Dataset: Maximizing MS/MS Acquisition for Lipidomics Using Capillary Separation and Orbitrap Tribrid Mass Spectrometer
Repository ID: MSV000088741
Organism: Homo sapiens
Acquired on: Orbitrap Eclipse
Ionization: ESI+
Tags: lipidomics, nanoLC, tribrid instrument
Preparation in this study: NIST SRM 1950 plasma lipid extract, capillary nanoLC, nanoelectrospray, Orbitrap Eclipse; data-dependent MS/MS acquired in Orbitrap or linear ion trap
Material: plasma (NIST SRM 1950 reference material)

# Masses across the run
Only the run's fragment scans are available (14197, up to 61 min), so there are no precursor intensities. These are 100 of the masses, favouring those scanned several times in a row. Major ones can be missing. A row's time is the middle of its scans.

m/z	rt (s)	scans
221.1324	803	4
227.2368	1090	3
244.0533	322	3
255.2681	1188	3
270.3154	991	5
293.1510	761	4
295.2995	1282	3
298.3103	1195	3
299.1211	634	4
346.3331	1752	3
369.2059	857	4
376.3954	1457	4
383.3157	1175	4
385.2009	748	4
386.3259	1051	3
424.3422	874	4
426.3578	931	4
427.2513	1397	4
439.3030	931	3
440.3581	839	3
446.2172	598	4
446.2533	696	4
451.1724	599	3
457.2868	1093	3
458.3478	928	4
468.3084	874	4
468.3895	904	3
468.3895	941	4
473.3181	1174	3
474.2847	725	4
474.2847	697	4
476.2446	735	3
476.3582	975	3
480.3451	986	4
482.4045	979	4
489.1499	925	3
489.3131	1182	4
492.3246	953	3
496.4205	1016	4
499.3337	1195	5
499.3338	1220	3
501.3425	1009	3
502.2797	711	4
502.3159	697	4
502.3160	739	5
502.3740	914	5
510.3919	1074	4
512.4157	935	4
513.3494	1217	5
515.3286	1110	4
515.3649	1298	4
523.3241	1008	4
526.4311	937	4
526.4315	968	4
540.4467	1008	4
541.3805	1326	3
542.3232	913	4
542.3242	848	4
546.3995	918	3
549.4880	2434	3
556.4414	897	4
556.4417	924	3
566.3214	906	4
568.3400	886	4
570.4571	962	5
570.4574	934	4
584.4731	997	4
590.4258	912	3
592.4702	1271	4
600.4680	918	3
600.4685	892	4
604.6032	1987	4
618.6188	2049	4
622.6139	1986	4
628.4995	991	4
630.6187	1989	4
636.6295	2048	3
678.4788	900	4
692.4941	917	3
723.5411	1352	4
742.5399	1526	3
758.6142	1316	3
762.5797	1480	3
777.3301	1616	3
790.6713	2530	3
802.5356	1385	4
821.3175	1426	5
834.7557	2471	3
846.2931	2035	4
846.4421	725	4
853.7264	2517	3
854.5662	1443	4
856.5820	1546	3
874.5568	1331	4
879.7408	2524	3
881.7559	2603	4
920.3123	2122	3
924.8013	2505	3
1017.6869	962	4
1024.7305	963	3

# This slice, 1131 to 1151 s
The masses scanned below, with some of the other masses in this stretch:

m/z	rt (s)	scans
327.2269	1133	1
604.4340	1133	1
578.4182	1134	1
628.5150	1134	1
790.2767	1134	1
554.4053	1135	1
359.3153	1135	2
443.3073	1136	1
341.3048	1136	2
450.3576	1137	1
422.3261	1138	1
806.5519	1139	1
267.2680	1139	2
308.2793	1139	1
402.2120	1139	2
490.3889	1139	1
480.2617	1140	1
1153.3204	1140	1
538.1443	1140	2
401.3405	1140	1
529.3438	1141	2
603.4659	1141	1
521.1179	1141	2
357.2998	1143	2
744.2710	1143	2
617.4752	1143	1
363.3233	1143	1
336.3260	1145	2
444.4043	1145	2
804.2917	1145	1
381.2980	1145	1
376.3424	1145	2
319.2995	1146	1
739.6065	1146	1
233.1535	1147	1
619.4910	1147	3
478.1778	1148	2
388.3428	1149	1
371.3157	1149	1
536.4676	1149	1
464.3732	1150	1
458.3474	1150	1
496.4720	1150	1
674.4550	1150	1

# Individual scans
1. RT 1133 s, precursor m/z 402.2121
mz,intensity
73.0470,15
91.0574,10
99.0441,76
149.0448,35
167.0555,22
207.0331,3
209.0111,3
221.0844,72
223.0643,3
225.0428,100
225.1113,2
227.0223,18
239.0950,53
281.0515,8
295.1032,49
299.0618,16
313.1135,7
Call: Reads as siloxane background ion.

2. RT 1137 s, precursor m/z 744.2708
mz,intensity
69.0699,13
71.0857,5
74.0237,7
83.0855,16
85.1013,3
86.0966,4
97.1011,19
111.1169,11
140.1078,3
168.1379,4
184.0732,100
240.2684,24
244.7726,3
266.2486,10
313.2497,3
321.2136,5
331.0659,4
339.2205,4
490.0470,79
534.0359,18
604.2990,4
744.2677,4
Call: By mass alone: 111.1169 C8H15+, 97.1011 C7H13+, 83.0855 C6H11+, 74.0237 C2H4NO2+, 69.0699 C5H9+. No confident formula. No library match.

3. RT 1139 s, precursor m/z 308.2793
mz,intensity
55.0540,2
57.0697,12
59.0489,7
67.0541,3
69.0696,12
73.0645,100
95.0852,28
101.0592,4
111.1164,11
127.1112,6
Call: By mass alone: 95.0852 C7H11+, 73.0645 C4H9O+, 69.0696 C5H9+, 59.0489 C3H7O+, 57.0697 C4H9+. No confident formula. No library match.

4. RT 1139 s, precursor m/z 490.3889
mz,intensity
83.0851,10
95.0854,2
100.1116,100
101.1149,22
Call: Ion formula C30H52NO4+; adduct and structure open. Class: Steroids and steroid derivatives.
Assigned peaks: 83.0851 = C6H11+; 100.1116 = C6H14N+

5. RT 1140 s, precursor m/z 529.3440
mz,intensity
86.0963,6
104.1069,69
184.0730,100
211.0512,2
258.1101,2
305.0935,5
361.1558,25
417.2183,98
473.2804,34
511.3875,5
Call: Mass differences fit C4H8 to 473.2804. By mass alone: 104.1069 C5H14NO+, 86.0963 C5H12N+. Often a marker: 104.1069 (choline); isomers are possible. No confident formula. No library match.

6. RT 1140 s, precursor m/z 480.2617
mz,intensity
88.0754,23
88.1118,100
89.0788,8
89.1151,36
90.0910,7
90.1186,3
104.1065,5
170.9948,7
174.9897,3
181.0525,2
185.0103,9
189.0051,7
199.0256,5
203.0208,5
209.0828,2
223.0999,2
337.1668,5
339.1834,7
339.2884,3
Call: By mass alone: 90.0910 C4H12NO+, 88.1118 C5H14N+, 88.0754 C4H10NO+. No confident formula. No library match.

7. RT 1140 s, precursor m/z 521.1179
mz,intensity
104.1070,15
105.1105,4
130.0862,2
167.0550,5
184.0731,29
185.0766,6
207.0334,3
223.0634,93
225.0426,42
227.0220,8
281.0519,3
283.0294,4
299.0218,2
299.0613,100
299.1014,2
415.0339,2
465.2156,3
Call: Reads as siloxane background ion.

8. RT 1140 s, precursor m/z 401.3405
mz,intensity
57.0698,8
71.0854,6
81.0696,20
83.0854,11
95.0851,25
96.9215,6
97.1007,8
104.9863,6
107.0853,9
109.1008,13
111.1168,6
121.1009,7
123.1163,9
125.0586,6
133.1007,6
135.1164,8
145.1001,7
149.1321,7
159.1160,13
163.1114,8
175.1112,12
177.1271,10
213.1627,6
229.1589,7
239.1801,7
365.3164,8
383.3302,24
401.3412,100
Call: Ion formula C27H45O2+; adduct and structure open. Class: Steroids and steroid derivatives.
Assigned peaks: 57.0698 = C4H9+; 71.0854 = C5H11+; 81.0696 = C6H9+; 83.0854 = C6H11+; 95.0851 = C7H11+; 97.1007 = C7H13+; 107.0853 = C8H11+; 109.1008 = C8H13+; 111.1168 = C8H15+; 121.1009 = C9H13+; 123.1163 = C9H15+; 125.0586 = C7H9O2+; 133.1007 = C10H13+; 135.1164 = C10H15+; 145.1001 = C11H13+; 149.1321 = C11H17+; 159.1160 = C12H15+; 163.1114 = C11H15O+; 175.1112 = C12H15O+; 177.1271 = C12H17O+; 213.1627 = C16H21+ loss of C11H24O2; 229.1589 = C16H21O+ loss of C11H24O; 383.3302 = C27H43O+ loss of H2O; 401.3412 = C27H45O2+ precursor

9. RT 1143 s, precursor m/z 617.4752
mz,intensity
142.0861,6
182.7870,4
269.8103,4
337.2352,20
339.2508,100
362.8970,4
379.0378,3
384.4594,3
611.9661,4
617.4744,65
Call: Best ion formula, uncertain: C36H66NaO6+. A better scan would help confirm this.

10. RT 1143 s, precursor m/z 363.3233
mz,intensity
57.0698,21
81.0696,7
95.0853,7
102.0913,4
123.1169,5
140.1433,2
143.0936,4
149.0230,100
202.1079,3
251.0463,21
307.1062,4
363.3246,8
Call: By mass alone: 123.1169 C9H15+, 95.0853 C7H11+, 81.0696 C6H9+, 57.0698 C4H9+. No confident formula. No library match.

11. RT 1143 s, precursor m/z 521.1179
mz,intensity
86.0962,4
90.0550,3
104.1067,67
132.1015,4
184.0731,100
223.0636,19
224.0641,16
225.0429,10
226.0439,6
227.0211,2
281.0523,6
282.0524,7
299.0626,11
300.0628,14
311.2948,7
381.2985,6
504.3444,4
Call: Reads as siloxane background ion. A better scan would help confirm this.

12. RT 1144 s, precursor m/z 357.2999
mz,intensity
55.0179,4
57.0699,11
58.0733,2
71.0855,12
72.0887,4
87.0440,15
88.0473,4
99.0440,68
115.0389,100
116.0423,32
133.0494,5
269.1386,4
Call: C21H41O4+; most likely C21H40O4 as [M+H]+. No structure assigned. Class: Fatty Acyls.
Assigned peaks: 57.0699 = C4H9+; 71.0855 = C5H11+; 87.0440 = C4H7O2+; 99.0440 = C5H7O2+; 115.0389 = C5H7O3+; 133.0494 = C5H9O4+
Candidates for C21H40O4 [M+H]+, with the chance of each: bis(2-ethylhexyl) pentanedioate, CCCCC(CC)COC(=O)CCCC(=O)OCC(CC)CCCC (0.13); bis(2-ethylhexyl) 2-methylbutanedioate, CCCCC(CC)COC(=O)CC(C)C(=O)OCC(CC)CCCC (0.03); none of these (0.84)

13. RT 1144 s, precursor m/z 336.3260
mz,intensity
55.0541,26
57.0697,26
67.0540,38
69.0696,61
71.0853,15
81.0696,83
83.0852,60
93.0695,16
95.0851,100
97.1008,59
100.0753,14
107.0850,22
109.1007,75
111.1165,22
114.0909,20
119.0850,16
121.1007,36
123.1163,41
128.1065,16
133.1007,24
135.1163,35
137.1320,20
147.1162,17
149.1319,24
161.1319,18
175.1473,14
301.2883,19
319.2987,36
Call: A weak lead: FA 22:2 amide, C22H41NO, [M+H]+.
Assigned peaks: 55.0541 = C4H7+; 57.0697 = C4H9+; 67.0540 = C5H7+; 69.0696 = C5H9+; 71.0853 = C5H11+; 81.0696 = C6H9+; 83.0852 = C6H11+; 93.0695 = C7H9+; 95.0851 = C7H11+; 97.1008 = C7H13+; 100.0753 = C5H10NO+; 107.0850 = C8H11+; 109.1007 = C8H13+; 111.1165 = C8H15+; 114.0909 = C6H12NO+; 119.0850 = C9H11+; 121.1007 = C9H13+; 123.1163 = C9H15+; 128.1065 = C7H14NO+; 133.1007 = C10H13+; 135.1163 = C10H15+; 137.1320 = C10H17+ loss of C12H25NO; 147.1162 = C11H15+; 149.1319 = C11H17+ loss of C11H25NO; 161.1319 = C12H17+; 175.1473 = C13H19+; 301.2883 = C22H37+ loss of H2O + NH3; 319.2987 = C22H39O+ loss of NH3

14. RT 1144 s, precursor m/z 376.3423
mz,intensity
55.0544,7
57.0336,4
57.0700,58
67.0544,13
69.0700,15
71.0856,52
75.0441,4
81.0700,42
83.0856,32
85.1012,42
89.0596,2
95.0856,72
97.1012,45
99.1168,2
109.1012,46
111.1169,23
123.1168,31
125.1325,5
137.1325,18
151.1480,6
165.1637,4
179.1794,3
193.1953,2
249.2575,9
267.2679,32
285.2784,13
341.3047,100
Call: C21H42O4, seen as [M+NH4]+: MG 18:0. Belongs to monoacylglycerol.
Assigned peaks: 71.0856 = C5H11+; 75.0441 = C3H7O2+; 81.0700 = C6H9+; 83.0856 = C6H11+; 85.1012 = C6H13+; 95.0856 = C7H11+; 97.1012 = C7H13+; 99.1168 = C7H15+; 109.1012 = C8H13+; 111.1169 = C8H15+; 123.1168 = C9H15+; 125.1325 = C9H17+; 137.1325 = C10H17+; 151.1480 = C11H19+; 165.1637 = C12H21+; 179.1794 = C13H23+; 193.1953 = C14H25+; 249.2575 = C18H33+; 267.2679 = C18H35O+; 285.2784 = C18H37O2+ loss of C3H9NO2; 341.3047 = C21H41O3+ loss of H2O + NH3

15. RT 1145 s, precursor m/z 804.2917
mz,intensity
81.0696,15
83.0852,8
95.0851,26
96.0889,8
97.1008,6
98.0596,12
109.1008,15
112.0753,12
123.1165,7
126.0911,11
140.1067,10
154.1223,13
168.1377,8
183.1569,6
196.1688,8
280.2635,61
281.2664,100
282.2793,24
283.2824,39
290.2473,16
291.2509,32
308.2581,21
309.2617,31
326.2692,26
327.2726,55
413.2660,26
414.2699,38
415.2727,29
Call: By mass alone: 168.1377 C10H18NO+, 154.1223 C9H16NO+, 140.1067 C8H14NO+, 126.0911 C7H12NO+, 123.1165 C9H15+, 112.0753 C6H10NO+, 109.1008 C8H13+, 98.0596 C5H8NO+, 97.1008 C7H13+, 95.0851 C7H11+, 83.0852 C6H11+, 81.0696 C6H9+. No confident formula. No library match.

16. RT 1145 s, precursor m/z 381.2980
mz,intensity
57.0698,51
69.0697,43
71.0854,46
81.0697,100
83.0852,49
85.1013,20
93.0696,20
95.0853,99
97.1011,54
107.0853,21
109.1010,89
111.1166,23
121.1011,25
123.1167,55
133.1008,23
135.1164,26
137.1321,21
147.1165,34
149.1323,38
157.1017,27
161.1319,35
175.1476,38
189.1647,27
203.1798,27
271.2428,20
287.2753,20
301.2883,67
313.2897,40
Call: Comes out with scan 14, and the two masses fit one molecule, C21H42O4, as [M+NH4]+ there and [M+Na]+ here. The ion is then C21H42NaO4+.
Assigned peaks: 57.0698 = C4H9+; 69.0697 = C5H9+; 71.0854 = C5H11+; 81.0697 = C6H9+; 83.0852 = C6H11+; 85.1013 = C6H13+; 93.0696 = C7H9+; 95.0853 = C7H11+; 97.1011 = C7H13+; 107.0853 = C8H11+; 109.1010 = C8H13+; 111.1166 = C8H15+; 121.1011 = C9H13+; 123.1167 = C9H15+; 133.1008 = C10H13+; 135.1164 = C10H15+; 137.1321 = C10H17+; 147.1165 = C11H15+; 149.1323 = C11H17+; 161.1319 = C12H17+; 175.1476 = C13H19+; 203.1798 = C15H23+

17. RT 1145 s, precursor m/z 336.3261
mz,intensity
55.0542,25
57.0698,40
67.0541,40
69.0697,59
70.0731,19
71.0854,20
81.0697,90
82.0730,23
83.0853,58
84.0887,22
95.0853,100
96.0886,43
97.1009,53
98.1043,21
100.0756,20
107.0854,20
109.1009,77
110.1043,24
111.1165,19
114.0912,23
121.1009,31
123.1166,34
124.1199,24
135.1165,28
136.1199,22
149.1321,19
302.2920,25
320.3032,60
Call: A weak lead: FA 22:2 amide, C22H41NO, [M+H]+. A better scan would help confirm this.
Assigned peaks: 55.0542 = C4H7+; 57.0698 = C4H9+; 67.0541 = C5H7+; 69.0697 = C5H9+; 71.0854 = C5H11+; 81.0697 = C6H9+; 83.0853 = C6H11+; 95.0853 = C7H11+; 97.1009 = C7H13+; 100.0756 = C5H10NO+; 107.0854 = C8H11+; 109.1009 = C8H13+; 111.1165 = C8H15+; 114.0912 = C6H12NO+; 121.1009 = C9H13+; 123.1166 = C9H15+; 135.1165 = C10H15+; 149.1321 = C11H17+ loss of C11H25NO

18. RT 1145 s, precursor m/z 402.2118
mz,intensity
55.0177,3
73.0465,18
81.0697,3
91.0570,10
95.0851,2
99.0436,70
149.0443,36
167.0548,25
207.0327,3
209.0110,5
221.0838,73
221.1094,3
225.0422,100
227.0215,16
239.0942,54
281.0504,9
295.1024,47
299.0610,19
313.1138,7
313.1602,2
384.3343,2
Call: Reads as siloxane background ion.

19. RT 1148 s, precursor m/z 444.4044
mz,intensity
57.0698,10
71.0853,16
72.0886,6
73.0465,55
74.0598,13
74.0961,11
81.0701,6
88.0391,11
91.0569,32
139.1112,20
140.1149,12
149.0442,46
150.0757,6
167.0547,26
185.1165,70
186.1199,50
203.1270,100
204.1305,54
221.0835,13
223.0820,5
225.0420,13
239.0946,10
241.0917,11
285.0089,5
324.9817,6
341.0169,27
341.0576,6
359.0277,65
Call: C26H54NO4+; most likely C26H50O4 as [M+NH4]+. No structure assigned. Much of the strong signal is not assigned to this ion.

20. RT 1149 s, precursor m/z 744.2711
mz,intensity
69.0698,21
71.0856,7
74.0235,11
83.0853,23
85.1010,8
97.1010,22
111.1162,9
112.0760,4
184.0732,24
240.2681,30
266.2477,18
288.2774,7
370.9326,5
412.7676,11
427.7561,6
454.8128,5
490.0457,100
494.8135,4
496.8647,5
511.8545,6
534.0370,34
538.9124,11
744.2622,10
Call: Best ion formula, uncertain: C33H46NO18+. A better scan would help confirm this.
Assigned peaks: 69.0698 = C5H9+; 71.0856 = C5H11+; 83.0853 = C6H11+; 85.1010 = C6H13+; 97.1010 = C7H13+; 111.1162 = C8H15+; 240.2681 = C16H34N+; 266.2477 = C17H32NO+; 490.0457 = C17H16NO16+; 744.2622 = C33H46NO18+ precursor

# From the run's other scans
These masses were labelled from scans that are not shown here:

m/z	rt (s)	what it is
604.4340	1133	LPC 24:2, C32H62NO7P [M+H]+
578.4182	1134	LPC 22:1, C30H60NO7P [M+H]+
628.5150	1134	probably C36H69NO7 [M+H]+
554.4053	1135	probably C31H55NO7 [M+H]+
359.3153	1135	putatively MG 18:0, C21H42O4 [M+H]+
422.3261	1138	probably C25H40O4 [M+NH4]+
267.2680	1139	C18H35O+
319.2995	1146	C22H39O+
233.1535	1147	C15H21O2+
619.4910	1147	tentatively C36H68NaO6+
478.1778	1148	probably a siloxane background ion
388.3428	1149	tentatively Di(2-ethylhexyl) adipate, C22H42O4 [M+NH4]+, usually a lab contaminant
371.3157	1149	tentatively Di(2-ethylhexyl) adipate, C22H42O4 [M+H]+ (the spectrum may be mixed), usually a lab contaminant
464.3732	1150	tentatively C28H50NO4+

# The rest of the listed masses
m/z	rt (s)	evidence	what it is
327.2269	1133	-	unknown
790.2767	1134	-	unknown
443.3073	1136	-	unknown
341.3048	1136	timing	probably [M+H-H2O]+ of the molecule that gives 359.3153 (putatively MG 18:0)
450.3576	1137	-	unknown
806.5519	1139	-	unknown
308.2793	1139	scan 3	unknown
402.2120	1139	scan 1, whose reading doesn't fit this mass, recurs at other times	unknown (perhaps background, or a peak's tail)
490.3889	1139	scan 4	C30H52NO4+
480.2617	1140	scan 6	unknown
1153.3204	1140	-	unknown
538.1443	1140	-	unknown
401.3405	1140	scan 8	C27H45O2+
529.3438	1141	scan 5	unknown
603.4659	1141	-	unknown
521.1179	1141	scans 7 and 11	probably a siloxane background ion
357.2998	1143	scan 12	probably C21H40O4 [M+H]+
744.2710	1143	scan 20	tentatively C33H46NO18+
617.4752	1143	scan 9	tentatively C36H66NaO6+
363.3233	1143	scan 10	unknown
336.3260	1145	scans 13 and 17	tentatively FA 22:2 amide, C22H41NO [M+H]+, usually a lab contaminant
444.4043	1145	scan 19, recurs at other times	probably C26H50O4 [M+NH4]+ (the spectrum may be mixed) (perhaps background, or a peak's tail)
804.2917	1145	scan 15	unknown
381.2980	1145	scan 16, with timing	probably [M+Na]+ of the molecule that gives 376.3424 (putatively MG 18:0)
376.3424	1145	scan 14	putatively MG 18:0, C21H42O4 [M+NH4]+
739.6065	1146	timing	probably [2M+Na]+ of the molecule that gives 376.3424 (putatively MG 18:0)
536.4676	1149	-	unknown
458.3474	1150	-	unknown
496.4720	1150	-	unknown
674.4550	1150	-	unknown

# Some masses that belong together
- At 1135 s, 2 masses probably come from one molecule, putatively MG 18:0 (C21H42O4): 359.3153 [M+H]+ and 341.3048 [M+H-H2O]+.
- At 1145 s, 3 masses probably come from one molecule, putatively MG 18:0 (C21H42O4): 376.3424 [M+NH4]+, 381.2980 [M+Na]+ and 739.6065 [2M+Na]+.